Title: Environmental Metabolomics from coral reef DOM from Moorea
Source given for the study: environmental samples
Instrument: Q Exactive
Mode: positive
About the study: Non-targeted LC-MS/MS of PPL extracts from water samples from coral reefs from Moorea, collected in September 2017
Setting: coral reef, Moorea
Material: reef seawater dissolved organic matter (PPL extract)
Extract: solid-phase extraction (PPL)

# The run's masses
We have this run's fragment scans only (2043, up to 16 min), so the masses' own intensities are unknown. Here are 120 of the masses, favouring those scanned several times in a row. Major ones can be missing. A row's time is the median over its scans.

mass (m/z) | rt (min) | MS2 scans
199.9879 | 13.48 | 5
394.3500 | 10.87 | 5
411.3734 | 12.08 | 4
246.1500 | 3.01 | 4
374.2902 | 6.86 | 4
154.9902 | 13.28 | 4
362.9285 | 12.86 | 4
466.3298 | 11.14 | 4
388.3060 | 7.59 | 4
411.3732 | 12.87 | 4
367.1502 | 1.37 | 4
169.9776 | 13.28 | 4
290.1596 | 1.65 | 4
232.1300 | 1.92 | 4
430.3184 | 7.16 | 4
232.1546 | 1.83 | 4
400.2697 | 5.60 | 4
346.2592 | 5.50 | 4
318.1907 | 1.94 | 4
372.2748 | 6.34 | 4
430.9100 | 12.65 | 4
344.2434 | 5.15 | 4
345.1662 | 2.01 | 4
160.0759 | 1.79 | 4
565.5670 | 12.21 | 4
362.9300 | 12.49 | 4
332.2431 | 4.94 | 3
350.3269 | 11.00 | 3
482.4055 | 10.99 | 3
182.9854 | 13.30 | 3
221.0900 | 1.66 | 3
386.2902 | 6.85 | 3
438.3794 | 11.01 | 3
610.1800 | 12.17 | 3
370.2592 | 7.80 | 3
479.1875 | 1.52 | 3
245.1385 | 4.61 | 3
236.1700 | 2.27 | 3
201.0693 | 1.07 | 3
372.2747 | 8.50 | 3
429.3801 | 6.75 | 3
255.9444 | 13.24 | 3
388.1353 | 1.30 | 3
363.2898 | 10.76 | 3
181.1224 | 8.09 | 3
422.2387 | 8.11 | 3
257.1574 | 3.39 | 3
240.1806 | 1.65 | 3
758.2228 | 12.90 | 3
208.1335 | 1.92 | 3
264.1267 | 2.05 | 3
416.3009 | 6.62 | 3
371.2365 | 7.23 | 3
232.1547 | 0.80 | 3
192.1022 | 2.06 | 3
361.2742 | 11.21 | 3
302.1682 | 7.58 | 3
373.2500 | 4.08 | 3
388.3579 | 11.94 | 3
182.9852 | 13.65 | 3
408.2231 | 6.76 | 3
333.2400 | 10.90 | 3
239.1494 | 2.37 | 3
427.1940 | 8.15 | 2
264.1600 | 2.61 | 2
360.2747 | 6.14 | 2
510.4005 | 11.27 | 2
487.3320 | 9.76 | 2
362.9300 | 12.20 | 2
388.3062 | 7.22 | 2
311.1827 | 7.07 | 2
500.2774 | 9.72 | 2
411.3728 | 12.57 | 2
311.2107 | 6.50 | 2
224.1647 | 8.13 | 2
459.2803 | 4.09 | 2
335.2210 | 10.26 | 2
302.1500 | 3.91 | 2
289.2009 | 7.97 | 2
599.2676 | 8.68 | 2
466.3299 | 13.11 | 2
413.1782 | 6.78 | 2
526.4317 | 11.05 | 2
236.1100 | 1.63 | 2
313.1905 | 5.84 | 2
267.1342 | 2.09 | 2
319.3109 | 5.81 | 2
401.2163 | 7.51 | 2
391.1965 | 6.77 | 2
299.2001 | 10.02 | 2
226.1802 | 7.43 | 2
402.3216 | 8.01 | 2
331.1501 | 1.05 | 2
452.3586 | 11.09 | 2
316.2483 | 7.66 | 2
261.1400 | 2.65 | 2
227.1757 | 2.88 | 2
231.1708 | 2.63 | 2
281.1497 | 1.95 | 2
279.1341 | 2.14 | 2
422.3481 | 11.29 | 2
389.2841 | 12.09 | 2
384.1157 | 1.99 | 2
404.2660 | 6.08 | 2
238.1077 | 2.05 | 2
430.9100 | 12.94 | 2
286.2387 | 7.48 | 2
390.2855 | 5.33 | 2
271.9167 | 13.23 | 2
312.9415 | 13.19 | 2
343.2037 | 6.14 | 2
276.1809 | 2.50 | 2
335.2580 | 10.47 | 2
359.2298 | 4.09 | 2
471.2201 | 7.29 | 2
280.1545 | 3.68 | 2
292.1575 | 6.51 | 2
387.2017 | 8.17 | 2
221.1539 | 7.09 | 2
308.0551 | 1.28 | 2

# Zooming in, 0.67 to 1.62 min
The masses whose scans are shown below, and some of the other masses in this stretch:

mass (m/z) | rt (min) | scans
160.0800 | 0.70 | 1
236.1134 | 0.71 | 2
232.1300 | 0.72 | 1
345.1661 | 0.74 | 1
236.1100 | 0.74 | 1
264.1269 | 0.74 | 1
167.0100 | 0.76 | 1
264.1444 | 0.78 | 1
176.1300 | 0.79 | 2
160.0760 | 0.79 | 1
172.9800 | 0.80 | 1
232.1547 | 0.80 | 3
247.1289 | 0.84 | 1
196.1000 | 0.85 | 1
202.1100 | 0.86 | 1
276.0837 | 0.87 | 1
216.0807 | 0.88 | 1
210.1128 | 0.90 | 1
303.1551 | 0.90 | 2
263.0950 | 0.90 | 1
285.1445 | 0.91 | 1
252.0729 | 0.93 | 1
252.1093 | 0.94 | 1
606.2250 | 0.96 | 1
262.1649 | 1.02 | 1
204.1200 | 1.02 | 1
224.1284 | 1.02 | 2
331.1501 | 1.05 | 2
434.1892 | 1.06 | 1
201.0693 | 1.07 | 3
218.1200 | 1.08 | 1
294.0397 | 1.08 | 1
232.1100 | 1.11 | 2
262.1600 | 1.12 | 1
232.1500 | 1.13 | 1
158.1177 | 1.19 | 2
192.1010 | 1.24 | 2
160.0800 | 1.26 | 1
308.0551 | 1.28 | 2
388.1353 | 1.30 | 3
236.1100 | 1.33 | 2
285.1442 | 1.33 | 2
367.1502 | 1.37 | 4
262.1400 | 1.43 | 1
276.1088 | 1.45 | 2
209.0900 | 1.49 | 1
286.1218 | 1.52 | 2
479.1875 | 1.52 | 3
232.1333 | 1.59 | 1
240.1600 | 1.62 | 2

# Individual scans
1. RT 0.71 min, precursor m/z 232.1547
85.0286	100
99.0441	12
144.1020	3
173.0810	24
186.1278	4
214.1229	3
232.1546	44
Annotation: [M+H]+ of CAR 4:0, C11H21NO4 (rule-based lipid annotation). Branching and the place of the chain on the backbone are not determined.
Peak formulas, by exact mass: 85.0286 C4H5O2+ | 99.0441 C5H7O2+ | 173.0810 C8H13O4+ (C3H9N lost) | 232.1546 C11H22NO4+ precursor

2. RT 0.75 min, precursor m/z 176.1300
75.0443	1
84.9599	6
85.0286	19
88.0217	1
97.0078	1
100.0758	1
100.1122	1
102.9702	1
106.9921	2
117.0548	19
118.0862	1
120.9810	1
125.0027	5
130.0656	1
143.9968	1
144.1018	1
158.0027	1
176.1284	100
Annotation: Ion formula C8H18NO3+; adduct and structure open. Estimated probability 0.91.
Peak formulas, by exact mass: 75.0443 C3H7O2+ | 85.0286 C4H5O2+ | 100.1122 C6H14N+ (C2H4O3 lost) | 117.0548 C5H9O3+ (C3H9N lost) | 118.0862 C5H12NO2+ (C3H6O lost) | 144.1018 C7H14NO2+ (CH4O lost) | 176.1284 C8H18NO3+ precursor

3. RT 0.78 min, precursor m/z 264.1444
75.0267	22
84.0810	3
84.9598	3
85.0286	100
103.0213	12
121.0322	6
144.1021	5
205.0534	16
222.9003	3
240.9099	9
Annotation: CAR 4:0;O2, C11H21NO6, [M+H]+; acylcarnitine by its class-specific fragments. The places of the oxygens and of any double bond are not determined.
Peak formulas, by exact mass: 85.0286 C4H5O2+ | 144.1021 C7H14NO2+

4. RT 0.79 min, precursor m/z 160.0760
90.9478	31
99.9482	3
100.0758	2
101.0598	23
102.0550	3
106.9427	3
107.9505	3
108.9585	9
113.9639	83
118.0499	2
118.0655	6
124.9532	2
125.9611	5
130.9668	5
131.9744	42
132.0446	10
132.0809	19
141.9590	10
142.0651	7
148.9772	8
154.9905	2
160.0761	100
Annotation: Ion formula C10H10NO+; adduct and structure open. A better scan would help confirm this.

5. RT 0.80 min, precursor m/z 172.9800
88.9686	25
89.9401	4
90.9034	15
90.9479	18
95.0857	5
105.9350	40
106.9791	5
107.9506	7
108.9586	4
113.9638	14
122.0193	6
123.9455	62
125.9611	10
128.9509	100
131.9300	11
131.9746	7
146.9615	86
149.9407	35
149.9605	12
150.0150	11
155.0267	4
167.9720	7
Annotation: Likely inorganic or metal-containing ion. Estimated probability 0.80.

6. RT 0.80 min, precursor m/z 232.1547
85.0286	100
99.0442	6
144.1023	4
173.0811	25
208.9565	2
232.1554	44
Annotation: acylcarnitine; CAR 4:0; C11H21NO4; [M+H]+. The spectrum gives chain length, not branching or attachment site.
Peak formulas, by exact mass: 85.0286 C4H5O2+ | 99.0442 C5H7O2+ | 144.1023 C7H14NO2+ (C4H8O2 lost) | 173.0811 C8H13O4+ (C3H9N lost) | 232.1554 C11H22NO4+ precursor

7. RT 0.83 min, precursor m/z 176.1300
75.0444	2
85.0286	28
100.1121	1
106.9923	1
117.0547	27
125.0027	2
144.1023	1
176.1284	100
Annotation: Ion formula probably C8H18NO3+. Estimated probability 0.86.
Peak formulas, by exact mass: 75.0444 C3H7O2+ | 85.0286 C4H5O2+ | 117.0547 C5H9O3+ (C3H9N lost) | 176.1284 C8H18NO3+ precursor

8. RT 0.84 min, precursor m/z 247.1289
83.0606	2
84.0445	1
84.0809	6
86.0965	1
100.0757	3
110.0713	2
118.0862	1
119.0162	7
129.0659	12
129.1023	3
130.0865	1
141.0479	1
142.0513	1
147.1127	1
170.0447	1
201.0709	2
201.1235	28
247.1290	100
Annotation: Ion C10H19N2O5+, likely [M+H]+ of C10H18N2O5; structure open. Estimated probability 0.83. Class: Carboxylic acids and derivatives.
Peak formulas, by exact mass: 83.0606 C4H7N2+ | 84.0445 C4H6NO+ | 84.0809 C5H10N+ | 86.0965 C5H12N+ | 100.0757 C5H10NO+ | 129.0659 C5H9N2O2+ | 129.1023 C6H13N2O+ | 201.1235 C9H17N2O3+ (CH2O2 lost) | 247.1290 C10H19N2O5+ precursor

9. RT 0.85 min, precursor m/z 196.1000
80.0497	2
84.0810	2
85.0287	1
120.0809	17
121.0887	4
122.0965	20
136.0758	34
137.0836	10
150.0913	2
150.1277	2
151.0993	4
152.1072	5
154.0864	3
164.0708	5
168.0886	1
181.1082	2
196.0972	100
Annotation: Ion formula probably C7H18NO3S+. This ion alone may not settle the call.

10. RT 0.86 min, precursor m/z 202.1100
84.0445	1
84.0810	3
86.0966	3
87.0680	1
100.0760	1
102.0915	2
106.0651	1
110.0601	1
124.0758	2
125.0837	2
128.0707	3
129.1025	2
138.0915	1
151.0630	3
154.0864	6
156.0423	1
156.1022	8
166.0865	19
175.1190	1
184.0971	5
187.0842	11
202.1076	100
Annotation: By mass alone: 86.0966 C5H12N+, 84.0810 C5H10N+. Possible markers: 86.0966 (leucine or isoleucine immonium), 84.0810 (lysine or pipecolate immonium).

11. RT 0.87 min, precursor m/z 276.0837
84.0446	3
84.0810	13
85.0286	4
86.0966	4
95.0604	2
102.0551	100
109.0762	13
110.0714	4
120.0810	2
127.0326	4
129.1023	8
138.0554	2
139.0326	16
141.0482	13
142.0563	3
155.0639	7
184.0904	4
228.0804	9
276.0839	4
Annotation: Ranked ion formulas (unconfirmed): C10H18N3O2S2+, score 0.58. The first would be C10H17N3O2S2 as [M+H]+. Under C10H18N3O2S2+: peaks explained: 228.0804 C9H14N3O2S+, 155.0639 C7H11N2S+, 141.0482 C6H9N2S+, 139.0326 C6H7N2S+, 129.1023 C6H13N2O+, 127.0326 C5H7N2S+, 109.0762 C6H9N2+, 102.0551 C4H8NO2+, 86.0966 C5H12N+, 84.0810 C5H10N+.

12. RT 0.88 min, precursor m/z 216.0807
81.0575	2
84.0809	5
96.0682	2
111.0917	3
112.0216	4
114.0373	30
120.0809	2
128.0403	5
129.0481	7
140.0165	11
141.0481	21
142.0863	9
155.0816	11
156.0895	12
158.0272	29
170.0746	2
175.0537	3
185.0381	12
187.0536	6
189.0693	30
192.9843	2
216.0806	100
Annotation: Ion formula probably C8H14N3O2S+. The call may need more than this one scan. Estimated probability 0.80.
Candidates for C8H13N3O2S [M+H]+, with the chance of each: Ovothiol B, CNC(Cc1c(S)ncn1C)C(=O)O, p=47% | not listed, p=53%
Peak formulas, by exact mass: 84.0809 C5H10N+ | 111.0917 C6H11N2+ | 112.0216 C5H6NS+ | 114.0373 C5H8NS+ | 120.0809 C8H10N+ (H4N2O2S lost) | 129.0481 C5H9N2S+ (C3H5NO2 lost) | 140.0165 C6H6NOS+ (C2H8N2O lost) | 141.0481 C6H9N2S+ (C2H5NO2 lost) | 142.0863 C7H12NO2+ (CH2N2S lost) | 155.0816 C7H11N2O2+ (CH3NS lost) | 158.0272 C6H8NO2S+ (C2H6N2 lost) | 170.0746 C7H12N3S+ (CH2O2 lost) | 175.0537 C6H11N2O2S+ (C2H3N lost) | 185.0381 C7H9N2O2S+ (CH5N lost) | 187.0536 C7H11N2O2S+ (CH3N lost) | 189.0693 C7H13N2O2S+ (HCN lost) | 216.0806 C8H14N3O2S+ precursor

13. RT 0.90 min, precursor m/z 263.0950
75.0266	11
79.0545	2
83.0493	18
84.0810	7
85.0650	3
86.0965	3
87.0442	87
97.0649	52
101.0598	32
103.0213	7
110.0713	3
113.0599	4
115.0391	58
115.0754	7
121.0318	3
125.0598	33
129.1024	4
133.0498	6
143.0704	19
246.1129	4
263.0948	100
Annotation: Ranked ion formulas (unconfirmed): C11H19O5S+, score 0.67. The first would be C11H18O5S as [M+H]+. Under C11H19O5S+: fragments: 143.0704 C7H11O3+, 133.0498 C5H9O4+, 125.0598 C7H9O2+, 115.0754 C6H11O2+, 115.0391 C5H7O3+, 113.0599 C6H9O2+, 103.0213 C4H7OS+, 101.0598 C5H9O2+, 97.0649 C6H9O+, 87.0442 C4H7O2+, 83.0493 C5H7O+, 75.0266 C3H7S+.

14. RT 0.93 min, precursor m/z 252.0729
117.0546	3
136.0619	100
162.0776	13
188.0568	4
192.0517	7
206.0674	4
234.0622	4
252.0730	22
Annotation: Ion C9H10N5O4+, likely [M+H]+ of C9H9N5O4; structure open. Estimated probability 0.99.
Candidates for C9H9N5O4 [M+H]+, with the chance of each: 2-(6-aminopurin-9-yl)butanedioic acid, Nc1ncnc2c1ncn2C(CC(=O)O)C(=O)O, p=43% | 2-(9H-purin-6-ylamino)butanedioic acid, O=C(O)CC(Nc1ncnc2[nH]cnc12)C(=O)O, p=33% | not listed, p=24%
Peak formulas, by exact mass: 136.0619 C5H6N5+ | 162.0776 C7H8N5+ (C2H2O4 lost) | 188.0568 C8H6N5O+ (CH2O2 + H2O lost) | 192.0517 C7H6N5O2+ (C2H4O2 lost) | 252.0730 C9H10N5O4+ precursor

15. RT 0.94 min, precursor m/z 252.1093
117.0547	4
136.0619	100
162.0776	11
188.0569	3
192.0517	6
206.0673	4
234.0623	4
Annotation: Ion formula C10H14N5O3+; adduct and structure open. Estimated probability 1.00.
Peak formulas, by exact mass: 136.0619 C5H6N5+ | 162.0776 C7H8N5+ (C3H6O3 lost) | 192.0517 C7H6N5O2+ (C3H8O lost)

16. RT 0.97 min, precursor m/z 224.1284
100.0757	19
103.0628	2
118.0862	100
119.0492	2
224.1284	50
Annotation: Ion formula C12H18NO3+; adduct and structure open. Estimated probability 0.91.
Peak formulas, by exact mass: 100.0757 C5H10NO+ | 118.0862 C5H12NO2+ | 224.1284 C12H18NO3+ precursor

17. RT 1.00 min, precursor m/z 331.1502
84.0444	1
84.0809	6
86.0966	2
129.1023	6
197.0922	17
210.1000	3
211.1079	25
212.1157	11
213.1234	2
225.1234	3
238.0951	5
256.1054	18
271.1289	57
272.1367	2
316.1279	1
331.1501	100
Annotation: Ion C14H23N2O7+, likely [M+H]+ of C14H22N2O7; structure open. Estimated probability 0.98.
Peak formulas, by exact mass: 84.0809 C5H10N+ | 86.0966 C5H12N+ | 129.1023 C6H13N2O+ | 197.0922 C9H13N2O3+ | 211.1079 C10H15N2O3+ | 212.1157 C10H16N2O3+• | 225.1234 C11H17N2O3+ | 256.1054 C11H16N2O5+• | 271.1289 C12H19N2O5+ (C2H4O2 lost) | 331.1501 C14H23N2O7+ precursor

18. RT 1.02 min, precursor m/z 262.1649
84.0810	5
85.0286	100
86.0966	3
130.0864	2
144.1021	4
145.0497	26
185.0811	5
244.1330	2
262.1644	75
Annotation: CAR 5:0;O, C12H23NO5, [M+H]+; acylcarnitine by its class-specific fragments.
Peak formulas, by exact mass: 84.0810 C5H10N+ | 85.0286 C4H5O2+ | 144.1021 C7H14NO2+ | 145.0497 C6H9O4+ | 185.0811 C9H13O4+ | 262.1644 C12H24NO5+ precursor

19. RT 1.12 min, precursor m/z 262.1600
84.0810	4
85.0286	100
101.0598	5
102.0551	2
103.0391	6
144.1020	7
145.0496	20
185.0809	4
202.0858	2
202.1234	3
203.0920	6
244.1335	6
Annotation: By mass alone: 144.1020 C7H14NO2+, 85.0286 C4H5O2+.

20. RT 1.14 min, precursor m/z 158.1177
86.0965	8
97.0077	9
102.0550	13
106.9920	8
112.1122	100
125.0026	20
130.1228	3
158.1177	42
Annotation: Ion C8H16NO2+, likely [M+H]+ of C8H15NO2; structure open. Estimated probability 0.95. Class: Carboxylic acids and derivatives.
Peak formulas, by exact mass: 86.0965 C5H12N+ (C3H4O2 lost) | 102.0550 C4H8NO2+ (C4H8 lost) | 112.1122 C7H14N+ (CH2O2 lost) | 158.1177 C8H16NO2+ precursor

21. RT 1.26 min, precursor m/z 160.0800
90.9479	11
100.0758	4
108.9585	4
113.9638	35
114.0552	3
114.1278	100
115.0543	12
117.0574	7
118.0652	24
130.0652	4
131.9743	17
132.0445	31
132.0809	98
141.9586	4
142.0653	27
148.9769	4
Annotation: Unassigned.

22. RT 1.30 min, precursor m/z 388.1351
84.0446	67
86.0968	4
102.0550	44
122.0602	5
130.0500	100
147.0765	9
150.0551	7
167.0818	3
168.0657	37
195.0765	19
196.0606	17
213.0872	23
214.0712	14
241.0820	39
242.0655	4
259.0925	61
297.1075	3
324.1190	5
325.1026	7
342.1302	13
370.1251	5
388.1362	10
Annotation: Ion formula C15H22N3O9+; adduct and structure open. Estimated probability 0.93. Class: Carboxylic acids and derivatives.
Peak formulas, by exact mass: 84.0446 C4H6NO+ | 86.0968 C5H12N+ | 102.0550 C4H8NO2+ | 122.0602 C7H8NO+ | 130.0500 C5H8NO3+ | 147.0765 C5H11N2O3+ | 150.0551 C8H8NO2+ | 168.0657 C8H10NO3+ | 195.0765 C9H11N2O3+ | 196.0606 C9H10NO4+ | 213.0872 C9H13N2O4+ | 214.0712 C9H12NO5+ | 241.0820 C10H13N2O5+ | 242.0655 C10H12NO6+ | 259.0925 C10H15N2O6+ | 324.1190 C14H18N3O6+ (CH2O2 + H2O lost) | 325.1026 C14H17N2O7+ (CH5NO2 lost) | 342.1302 C14H20N3O7+ (CH2O2 lost) | 370.1251 C15H20N3O8+ (H2O lost) | 388.1362 C15H22N3O9+ precursor

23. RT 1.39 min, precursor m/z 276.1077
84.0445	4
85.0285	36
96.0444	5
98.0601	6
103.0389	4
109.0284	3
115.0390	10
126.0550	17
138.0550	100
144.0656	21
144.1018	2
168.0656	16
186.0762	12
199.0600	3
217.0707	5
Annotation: Ion formula C11H18NO7+; adduct and structure open. Estimated probability 1.00. Class: Organooxygen compounds.
Peak formulas, by exact mass: 85.0285 C4H5O2+ | 96.0444 C5H6NO+ | 98.0601 C5H8NO+ | 103.0389 C4H7O3+ | 115.0390 C5H7O3+ | 126.0550 C6H8NO2+ | 138.0550 C7H8NO2+ | 144.0656 C6H10NO3+ | 168.0656 C8H10NO3+ | 186.0762 C8H12NO4+ (C3H6O3 lost) | 217.0707 C9H13O6+ (C2H5NO lost)

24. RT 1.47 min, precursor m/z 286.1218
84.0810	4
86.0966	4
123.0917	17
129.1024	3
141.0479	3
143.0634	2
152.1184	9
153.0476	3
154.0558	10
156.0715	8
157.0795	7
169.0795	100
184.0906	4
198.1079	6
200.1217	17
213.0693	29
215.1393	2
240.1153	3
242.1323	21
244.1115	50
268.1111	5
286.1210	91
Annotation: Ion C12H20N3O3S+, likely [M+H]+ of C12H19N3O3S; structure open. Estimated probability 0.80.
Candidates for C12H19N3O3S [M+H]+, with the chance of each: CSc1c(CC(C(=O)[O-])N(C)C(C)=O)[n+](C)cn1C (in silico), p=20% | not listed, p=80%
Peak formulas, by exact mass: 86.0966 C5H12N+ | 123.0917 C7H11N2+ | 152.1184 C8H14N3+ | 154.0558 C7H10N2S+• | 157.0795 C7H13N2S+ | 169.0795 C8H13N2S+ | 184.0906 C8H14N3S+ | 200.1217 C9H18N3S+ (C3H2O3 lost) | 213.0693 C9H13N2O2S+ (C3H7NO lost) | 242.1323 C11H20N3OS+ (CO2 lost) | 244.1115 C10H18N3O2S+ (C2H2O lost) | 268.1111 C12H18N3O2S+ (H2O lost) | 286.1210 C12H20N3O3S+ precursor

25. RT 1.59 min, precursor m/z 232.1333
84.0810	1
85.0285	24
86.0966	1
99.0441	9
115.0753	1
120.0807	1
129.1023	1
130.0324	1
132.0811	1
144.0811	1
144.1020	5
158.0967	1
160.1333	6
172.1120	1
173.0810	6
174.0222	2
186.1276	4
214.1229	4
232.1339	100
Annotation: Ion formula C14H18NO2+; adduct and structure open. Estimated probability 0.97.
Peak formulas, by exact mass: 85.0285 C4H5O2+ | 99.0441 C5H7O2+ | 115.0753 C6H11O2+ | 144.1020 C7H14NO2+ (C7H4 lost) | 158.0967 C11H12N+ (C3H6O2 lost) | 172.1120 C12H14N+ (C2H4O2 lost) | 186.1276 C13H16N+ (CH2O2 lost) | 214.1229 C14H16NO+ (H2O lost) | 232.1339 C14H18NO2+ precursor

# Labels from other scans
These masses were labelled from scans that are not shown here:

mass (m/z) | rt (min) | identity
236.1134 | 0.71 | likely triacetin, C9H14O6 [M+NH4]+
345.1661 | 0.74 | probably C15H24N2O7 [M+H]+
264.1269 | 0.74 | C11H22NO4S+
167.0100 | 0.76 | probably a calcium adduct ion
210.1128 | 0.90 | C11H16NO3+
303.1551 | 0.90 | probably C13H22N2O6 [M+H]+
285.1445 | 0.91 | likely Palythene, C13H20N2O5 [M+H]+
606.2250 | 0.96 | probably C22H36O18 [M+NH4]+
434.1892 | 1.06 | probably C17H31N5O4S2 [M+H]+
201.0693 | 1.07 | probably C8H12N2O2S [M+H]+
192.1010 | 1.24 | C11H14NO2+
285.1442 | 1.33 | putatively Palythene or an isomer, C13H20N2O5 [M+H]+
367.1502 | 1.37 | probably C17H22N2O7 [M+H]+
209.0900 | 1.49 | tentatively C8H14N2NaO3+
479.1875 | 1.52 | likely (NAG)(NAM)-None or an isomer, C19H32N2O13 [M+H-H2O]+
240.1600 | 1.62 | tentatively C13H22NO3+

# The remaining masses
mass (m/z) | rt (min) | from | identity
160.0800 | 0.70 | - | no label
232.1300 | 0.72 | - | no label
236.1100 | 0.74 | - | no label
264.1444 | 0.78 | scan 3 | CAR 4:0;O2, C11H21NO6 [M+H]+
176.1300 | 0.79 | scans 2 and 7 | C8H18NO3+
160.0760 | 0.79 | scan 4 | probably C10H10NO+
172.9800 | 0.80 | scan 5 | probably an inorganic or metal-containing ion
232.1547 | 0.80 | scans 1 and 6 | CAR 4:0, C11H21NO4 [M+H]+
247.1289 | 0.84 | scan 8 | probably C10H18N2O5 [M+H]+
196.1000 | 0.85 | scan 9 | tentatively C7H18NO3S+
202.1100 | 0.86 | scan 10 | no label
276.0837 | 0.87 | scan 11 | no label
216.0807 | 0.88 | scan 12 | tentatively C8H14N3O2S+
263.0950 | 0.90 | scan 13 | no label
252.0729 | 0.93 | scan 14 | probably C9H9N5O4 [M+H]+
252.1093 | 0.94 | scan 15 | C10H14N5O3+
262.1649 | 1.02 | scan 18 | CAR 5:0;O, C12H23NO5 [M+H]+
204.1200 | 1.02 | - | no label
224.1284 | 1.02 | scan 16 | C12H18NO3+
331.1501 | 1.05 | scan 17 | probably C14H22N2O7 [M+H]+
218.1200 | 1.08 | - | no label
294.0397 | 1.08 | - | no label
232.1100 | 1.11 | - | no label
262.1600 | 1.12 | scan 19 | no label
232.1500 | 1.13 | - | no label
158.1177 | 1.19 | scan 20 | probably C8H15NO2 [M+H]+
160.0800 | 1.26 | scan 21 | no label
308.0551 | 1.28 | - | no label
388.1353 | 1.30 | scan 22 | C15H22N3O9+
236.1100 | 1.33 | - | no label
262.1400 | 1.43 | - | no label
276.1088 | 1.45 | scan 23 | C11H18NO7+
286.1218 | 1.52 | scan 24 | probably C12H19N3O3S [M+H]+
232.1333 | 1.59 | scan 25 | C14H18NO2+